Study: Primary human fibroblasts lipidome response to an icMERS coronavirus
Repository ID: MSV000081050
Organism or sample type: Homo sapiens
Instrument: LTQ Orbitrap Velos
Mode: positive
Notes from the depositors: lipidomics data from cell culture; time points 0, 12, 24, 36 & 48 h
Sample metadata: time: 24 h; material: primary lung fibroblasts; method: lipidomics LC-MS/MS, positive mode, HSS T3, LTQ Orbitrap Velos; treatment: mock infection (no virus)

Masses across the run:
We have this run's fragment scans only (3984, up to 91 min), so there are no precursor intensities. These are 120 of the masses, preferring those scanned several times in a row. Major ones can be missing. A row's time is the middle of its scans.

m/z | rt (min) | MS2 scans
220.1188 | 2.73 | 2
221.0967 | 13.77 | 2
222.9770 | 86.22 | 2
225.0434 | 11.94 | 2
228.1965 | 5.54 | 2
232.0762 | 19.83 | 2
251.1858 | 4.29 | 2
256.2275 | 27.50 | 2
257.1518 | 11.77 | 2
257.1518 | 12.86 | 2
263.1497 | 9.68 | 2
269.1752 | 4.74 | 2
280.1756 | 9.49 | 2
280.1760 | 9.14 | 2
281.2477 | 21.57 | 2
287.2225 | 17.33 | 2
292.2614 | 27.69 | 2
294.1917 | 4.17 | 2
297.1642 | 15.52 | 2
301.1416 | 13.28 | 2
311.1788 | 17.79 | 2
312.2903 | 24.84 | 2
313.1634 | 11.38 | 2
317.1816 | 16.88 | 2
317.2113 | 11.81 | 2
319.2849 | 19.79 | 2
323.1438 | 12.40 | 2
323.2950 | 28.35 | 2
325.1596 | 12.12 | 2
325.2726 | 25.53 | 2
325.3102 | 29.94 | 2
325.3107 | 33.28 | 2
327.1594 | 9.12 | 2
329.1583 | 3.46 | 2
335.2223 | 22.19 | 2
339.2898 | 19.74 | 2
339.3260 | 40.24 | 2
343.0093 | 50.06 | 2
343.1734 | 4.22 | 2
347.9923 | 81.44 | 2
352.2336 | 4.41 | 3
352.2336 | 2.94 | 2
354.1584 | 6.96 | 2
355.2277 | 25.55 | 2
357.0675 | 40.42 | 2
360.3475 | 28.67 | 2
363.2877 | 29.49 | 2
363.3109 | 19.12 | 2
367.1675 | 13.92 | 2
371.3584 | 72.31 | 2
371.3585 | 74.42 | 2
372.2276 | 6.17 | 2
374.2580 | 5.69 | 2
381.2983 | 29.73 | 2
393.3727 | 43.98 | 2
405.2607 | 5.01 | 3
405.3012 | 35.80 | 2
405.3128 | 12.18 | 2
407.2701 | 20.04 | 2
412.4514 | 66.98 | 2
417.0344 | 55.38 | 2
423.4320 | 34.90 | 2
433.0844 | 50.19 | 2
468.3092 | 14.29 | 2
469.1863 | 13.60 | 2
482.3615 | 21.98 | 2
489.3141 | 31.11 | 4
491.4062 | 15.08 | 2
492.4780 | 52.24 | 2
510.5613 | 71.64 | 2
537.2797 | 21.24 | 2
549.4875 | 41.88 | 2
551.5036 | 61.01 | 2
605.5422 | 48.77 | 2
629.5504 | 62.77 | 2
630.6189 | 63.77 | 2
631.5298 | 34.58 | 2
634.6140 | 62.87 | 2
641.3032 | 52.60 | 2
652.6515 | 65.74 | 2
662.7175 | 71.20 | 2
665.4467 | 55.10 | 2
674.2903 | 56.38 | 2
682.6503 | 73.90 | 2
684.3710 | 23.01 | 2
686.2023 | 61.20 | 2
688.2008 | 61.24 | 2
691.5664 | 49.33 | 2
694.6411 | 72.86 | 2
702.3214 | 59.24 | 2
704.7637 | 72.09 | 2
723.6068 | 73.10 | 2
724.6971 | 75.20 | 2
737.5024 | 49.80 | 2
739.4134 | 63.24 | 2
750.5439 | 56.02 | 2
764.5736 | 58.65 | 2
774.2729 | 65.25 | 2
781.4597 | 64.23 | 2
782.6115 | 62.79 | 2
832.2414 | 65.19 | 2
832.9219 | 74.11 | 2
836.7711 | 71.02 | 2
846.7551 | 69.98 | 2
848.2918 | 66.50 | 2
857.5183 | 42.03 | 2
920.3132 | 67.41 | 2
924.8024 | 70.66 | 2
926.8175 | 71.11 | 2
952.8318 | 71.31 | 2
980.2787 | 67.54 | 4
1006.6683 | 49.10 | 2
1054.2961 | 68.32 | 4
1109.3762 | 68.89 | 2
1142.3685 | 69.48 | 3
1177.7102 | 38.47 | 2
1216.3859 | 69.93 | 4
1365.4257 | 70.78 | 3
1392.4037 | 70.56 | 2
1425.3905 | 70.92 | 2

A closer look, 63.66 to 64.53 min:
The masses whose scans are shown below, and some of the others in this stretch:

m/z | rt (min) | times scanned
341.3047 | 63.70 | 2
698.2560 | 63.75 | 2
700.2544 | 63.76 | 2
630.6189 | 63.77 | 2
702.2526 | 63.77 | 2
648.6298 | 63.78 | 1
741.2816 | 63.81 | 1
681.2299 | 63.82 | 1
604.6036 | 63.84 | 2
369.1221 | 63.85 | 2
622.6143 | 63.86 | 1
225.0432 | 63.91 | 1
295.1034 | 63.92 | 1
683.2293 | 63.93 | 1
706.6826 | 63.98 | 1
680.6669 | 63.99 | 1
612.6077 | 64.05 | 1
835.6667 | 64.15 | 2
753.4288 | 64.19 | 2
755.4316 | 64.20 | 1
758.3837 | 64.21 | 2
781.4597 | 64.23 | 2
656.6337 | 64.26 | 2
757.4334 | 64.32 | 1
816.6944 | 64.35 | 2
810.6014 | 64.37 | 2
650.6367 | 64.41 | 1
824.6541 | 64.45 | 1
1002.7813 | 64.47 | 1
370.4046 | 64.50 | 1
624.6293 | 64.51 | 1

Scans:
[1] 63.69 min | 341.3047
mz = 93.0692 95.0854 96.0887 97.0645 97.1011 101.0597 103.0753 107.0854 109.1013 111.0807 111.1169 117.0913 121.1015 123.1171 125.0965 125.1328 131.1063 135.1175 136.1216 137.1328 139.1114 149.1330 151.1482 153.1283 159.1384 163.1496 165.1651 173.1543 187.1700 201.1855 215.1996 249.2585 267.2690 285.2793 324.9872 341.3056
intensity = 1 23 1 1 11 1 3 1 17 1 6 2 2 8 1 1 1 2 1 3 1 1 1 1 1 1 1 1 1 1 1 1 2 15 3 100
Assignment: Likely the lipid MG 18:0 (C21H42O4, [M+H-H2O]+).
Peak formulas, by exact mass:
  95.0854 C7H11+
  97.1011 C7H13+
  103.0753 C5H11O2+
  107.0854 C8H11+
  109.1013 C8H13+
  111.1169 C8H15+
  117.0913 C6H13O2+
  121.1015 C9H13+
  123.1171 C9H15+
  131.1063 C7H15O2+
  135.1175 C10H15+
  137.1328 C10H17+
  139.1114 C9H15O+
  149.1330 C11H17+
  151.1482 C11H19+
  159.1384 C9H19O2+
  173.1543 C10H21O2+
  187.1700 C11H23O2+
  201.1855 C12H25O2+
  249.2585 C18H33+
  267.2690 C18H35O+
  285.2793 C18H37O2+
  341.3056 C21H41O3+ precursor

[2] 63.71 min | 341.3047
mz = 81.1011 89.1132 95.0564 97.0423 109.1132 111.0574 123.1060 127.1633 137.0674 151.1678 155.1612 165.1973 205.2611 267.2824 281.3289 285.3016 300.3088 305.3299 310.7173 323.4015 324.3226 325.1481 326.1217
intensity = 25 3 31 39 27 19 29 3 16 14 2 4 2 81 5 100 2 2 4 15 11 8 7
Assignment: Composition C21H41O3+; not identified further. A better scan would help confirm this. Much of the strong signal is not assigned to this ion.

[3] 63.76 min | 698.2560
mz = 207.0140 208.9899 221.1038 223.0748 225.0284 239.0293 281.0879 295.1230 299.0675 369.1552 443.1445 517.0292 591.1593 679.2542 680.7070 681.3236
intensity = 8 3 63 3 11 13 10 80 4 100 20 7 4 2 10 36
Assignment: Likely siloxane background ion. A better scan would help confirm this.

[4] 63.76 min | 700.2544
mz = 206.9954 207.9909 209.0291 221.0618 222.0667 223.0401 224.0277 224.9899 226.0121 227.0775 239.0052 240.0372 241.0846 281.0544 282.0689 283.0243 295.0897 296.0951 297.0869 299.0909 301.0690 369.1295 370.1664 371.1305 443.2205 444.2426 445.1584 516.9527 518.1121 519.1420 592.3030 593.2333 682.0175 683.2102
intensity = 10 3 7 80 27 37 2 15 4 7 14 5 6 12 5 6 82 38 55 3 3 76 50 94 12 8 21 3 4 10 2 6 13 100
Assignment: Likely siloxane background ion. A better scan would help confirm this.

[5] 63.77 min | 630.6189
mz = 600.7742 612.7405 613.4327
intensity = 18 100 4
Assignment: Composition C42H80NO2+; not identified further. A better scan would help confirm this. Much of the strong signal is not assigned to this ion.

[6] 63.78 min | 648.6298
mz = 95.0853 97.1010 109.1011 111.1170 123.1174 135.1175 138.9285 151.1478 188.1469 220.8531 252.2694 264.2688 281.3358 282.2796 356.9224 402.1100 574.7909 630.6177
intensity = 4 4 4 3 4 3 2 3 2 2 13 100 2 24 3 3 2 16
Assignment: ceramide; Cer 18:1;O2/24:1; C42H81NO3; [M+H]+. Double-bond positions are not determined.
Peak formulas, by exact mass:
  95.0853 C7H11+
  97.1010 C7H13+
  109.1011 C8H13+
  252.2694 C17H34N+
  264.2688 C18H34N+
  282.2796 C18H36NO+
  630.6177 C42H80NO2+

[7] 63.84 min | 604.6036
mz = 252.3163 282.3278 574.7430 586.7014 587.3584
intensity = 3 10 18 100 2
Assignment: Ion formula probably C40H78NO2+. A better scan would help confirm this. Much of the strong signal is not assigned to this ion.

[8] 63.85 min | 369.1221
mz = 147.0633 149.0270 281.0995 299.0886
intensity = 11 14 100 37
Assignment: Likely siloxane background ion. A better scan would help confirm this.

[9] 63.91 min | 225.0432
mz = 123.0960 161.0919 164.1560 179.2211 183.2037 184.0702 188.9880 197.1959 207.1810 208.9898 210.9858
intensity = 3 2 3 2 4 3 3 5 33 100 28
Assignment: Likely siloxane background ion. A better scan would help confirm this.

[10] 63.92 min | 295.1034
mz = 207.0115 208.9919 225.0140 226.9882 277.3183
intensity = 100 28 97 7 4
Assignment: Likely siloxane background ion. A better scan would help confirm this.

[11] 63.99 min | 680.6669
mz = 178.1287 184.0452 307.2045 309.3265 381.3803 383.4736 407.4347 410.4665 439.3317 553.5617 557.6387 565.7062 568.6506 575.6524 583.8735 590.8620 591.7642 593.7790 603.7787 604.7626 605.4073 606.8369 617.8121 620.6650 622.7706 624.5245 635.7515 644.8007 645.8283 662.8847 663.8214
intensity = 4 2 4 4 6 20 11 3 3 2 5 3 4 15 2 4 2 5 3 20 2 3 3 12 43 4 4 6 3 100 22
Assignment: Likely inorganic or metal-containing ion.

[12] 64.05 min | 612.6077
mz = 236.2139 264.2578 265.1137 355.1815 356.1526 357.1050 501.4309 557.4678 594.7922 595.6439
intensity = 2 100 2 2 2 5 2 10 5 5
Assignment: Ion formula probably C42H78NO+. Another ion of the same compound would help confirm this. Much of the strong signal is not assigned to this ion.

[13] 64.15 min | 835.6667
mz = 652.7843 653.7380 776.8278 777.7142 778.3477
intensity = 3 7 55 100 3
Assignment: Composition C47H93N2NaO6P+; not identified further. A better scan would help confirm this. Much of the strong signal is not assigned to this ion.

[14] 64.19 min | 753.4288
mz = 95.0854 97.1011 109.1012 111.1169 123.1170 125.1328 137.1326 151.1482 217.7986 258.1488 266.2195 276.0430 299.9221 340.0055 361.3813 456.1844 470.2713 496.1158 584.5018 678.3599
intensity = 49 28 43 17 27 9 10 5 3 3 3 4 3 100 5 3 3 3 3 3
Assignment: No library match. No formula scored well. Small ions: 137.1326 C10H17+, 125.1328 C9H17+, 123.1170 C9H15+, 111.1169 C8H15+, 109.1012 C8H13+, 97.1011 C7H13+, 95.0854 C7H11+.

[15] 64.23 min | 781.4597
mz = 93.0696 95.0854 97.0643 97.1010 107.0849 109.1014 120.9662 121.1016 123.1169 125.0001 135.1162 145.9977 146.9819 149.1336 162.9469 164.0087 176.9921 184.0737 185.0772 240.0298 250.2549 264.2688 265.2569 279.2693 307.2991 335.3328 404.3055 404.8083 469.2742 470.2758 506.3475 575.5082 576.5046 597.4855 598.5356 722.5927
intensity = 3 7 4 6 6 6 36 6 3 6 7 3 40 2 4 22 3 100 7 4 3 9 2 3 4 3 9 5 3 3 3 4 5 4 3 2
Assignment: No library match. No formula scored well. Small ions: 121.1016 C9H13+, 109.1014 C8H13+, 97.1010 C7H13+, 95.0854 C7H11+.

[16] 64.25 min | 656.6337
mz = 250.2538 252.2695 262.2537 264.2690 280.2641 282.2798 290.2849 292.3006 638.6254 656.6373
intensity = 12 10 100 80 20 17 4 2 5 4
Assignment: [M+H-H2O]+ of Cer 44:3;O2, C44H83NO3 (rule-based lipid annotation).
Peak formulas, by exact mass:
  250.2538 C17H32N+
  252.2695 C17H34N+
  262.2537 C18H32N+
  264.2690 C18H34N+
  280.2641 C18H34NO+
  282.2798 C18H36NO+
  638.6254 C44H80NO+
  656.6373 C44H82NO2+ precursor

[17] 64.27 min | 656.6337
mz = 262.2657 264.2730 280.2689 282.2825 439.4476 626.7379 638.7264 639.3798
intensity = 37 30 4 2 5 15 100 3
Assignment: Composition C44H82NO2+; not identified further. A better scan would help confirm this. Much of the strong signal is not assigned to this ion.

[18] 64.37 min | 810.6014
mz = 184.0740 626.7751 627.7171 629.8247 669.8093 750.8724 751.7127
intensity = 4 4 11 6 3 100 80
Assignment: Composition C46H85NO8P+; not identified further. A better scan would help confirm this. Much of the strong signal is not assigned to this ion.

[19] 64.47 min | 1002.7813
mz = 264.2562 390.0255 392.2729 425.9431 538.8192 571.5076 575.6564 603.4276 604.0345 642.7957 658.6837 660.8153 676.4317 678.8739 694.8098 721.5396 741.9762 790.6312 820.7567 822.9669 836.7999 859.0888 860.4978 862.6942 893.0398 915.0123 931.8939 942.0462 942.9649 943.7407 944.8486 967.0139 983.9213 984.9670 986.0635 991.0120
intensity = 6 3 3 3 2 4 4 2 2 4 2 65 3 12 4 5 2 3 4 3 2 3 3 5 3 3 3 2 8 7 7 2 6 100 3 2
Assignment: Ion formula probably C56H108NO13+. A better scan would help confirm this. Much of the strong signal is not assigned to this ion.

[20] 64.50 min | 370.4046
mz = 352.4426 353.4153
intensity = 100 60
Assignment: Composition C24H52NO+; not identified further. A better scan would help confirm this.

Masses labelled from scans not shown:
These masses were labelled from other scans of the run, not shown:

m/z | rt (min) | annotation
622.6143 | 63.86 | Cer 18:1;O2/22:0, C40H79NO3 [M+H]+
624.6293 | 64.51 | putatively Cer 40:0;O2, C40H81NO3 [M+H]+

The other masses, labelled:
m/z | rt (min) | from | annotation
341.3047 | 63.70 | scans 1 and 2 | likely MG 18:0, C21H42O4 [M+H-H2O]+
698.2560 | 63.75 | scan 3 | probably a siloxane background ion
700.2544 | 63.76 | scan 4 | probably a siloxane background ion
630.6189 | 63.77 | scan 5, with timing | probably [M+H-H2O]+ of the molecule that gives 648.6298 (Cer 18:1;O2/24:1)
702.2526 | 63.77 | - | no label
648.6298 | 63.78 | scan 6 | Cer 18:1;O2/24:1, C42H81NO3 [M+H]+
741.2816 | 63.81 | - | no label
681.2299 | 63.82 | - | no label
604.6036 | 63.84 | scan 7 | tentatively C40H78NO2+ (the spectrum may be mixed)
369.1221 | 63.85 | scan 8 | probably a siloxane background ion
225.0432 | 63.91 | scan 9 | probably a siloxane background ion
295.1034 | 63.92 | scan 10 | probably a siloxane background ion
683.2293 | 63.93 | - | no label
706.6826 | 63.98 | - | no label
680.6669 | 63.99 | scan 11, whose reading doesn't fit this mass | no label
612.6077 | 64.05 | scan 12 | tentatively C42H78NO+ (the spectrum may be mixed)
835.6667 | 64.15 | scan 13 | probably C47H93N2NaO6P+ (the spectrum may be mixed)
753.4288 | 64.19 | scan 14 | no label
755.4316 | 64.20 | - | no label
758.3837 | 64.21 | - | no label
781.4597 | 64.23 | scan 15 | no label
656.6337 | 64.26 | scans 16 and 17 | Cer 44:3;O2, C44H83NO3 [M+H-H2O]+
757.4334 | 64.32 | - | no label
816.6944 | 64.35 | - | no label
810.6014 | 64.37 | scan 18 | probably C46H85NO8P+ (the spectrum may be mixed)
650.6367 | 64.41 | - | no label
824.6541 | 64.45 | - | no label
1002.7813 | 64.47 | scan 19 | tentatively C56H108NO13+ (the spectrum may be mixed)
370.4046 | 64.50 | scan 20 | probably C24H52NO+

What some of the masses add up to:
- At 63.78 min, 2 masses probably come from one molecule, Cer 18:1;O2/24:1 (C42H81NO3): 648.6298 [M+H]+ and 630.6189 [M+H-H2O]+.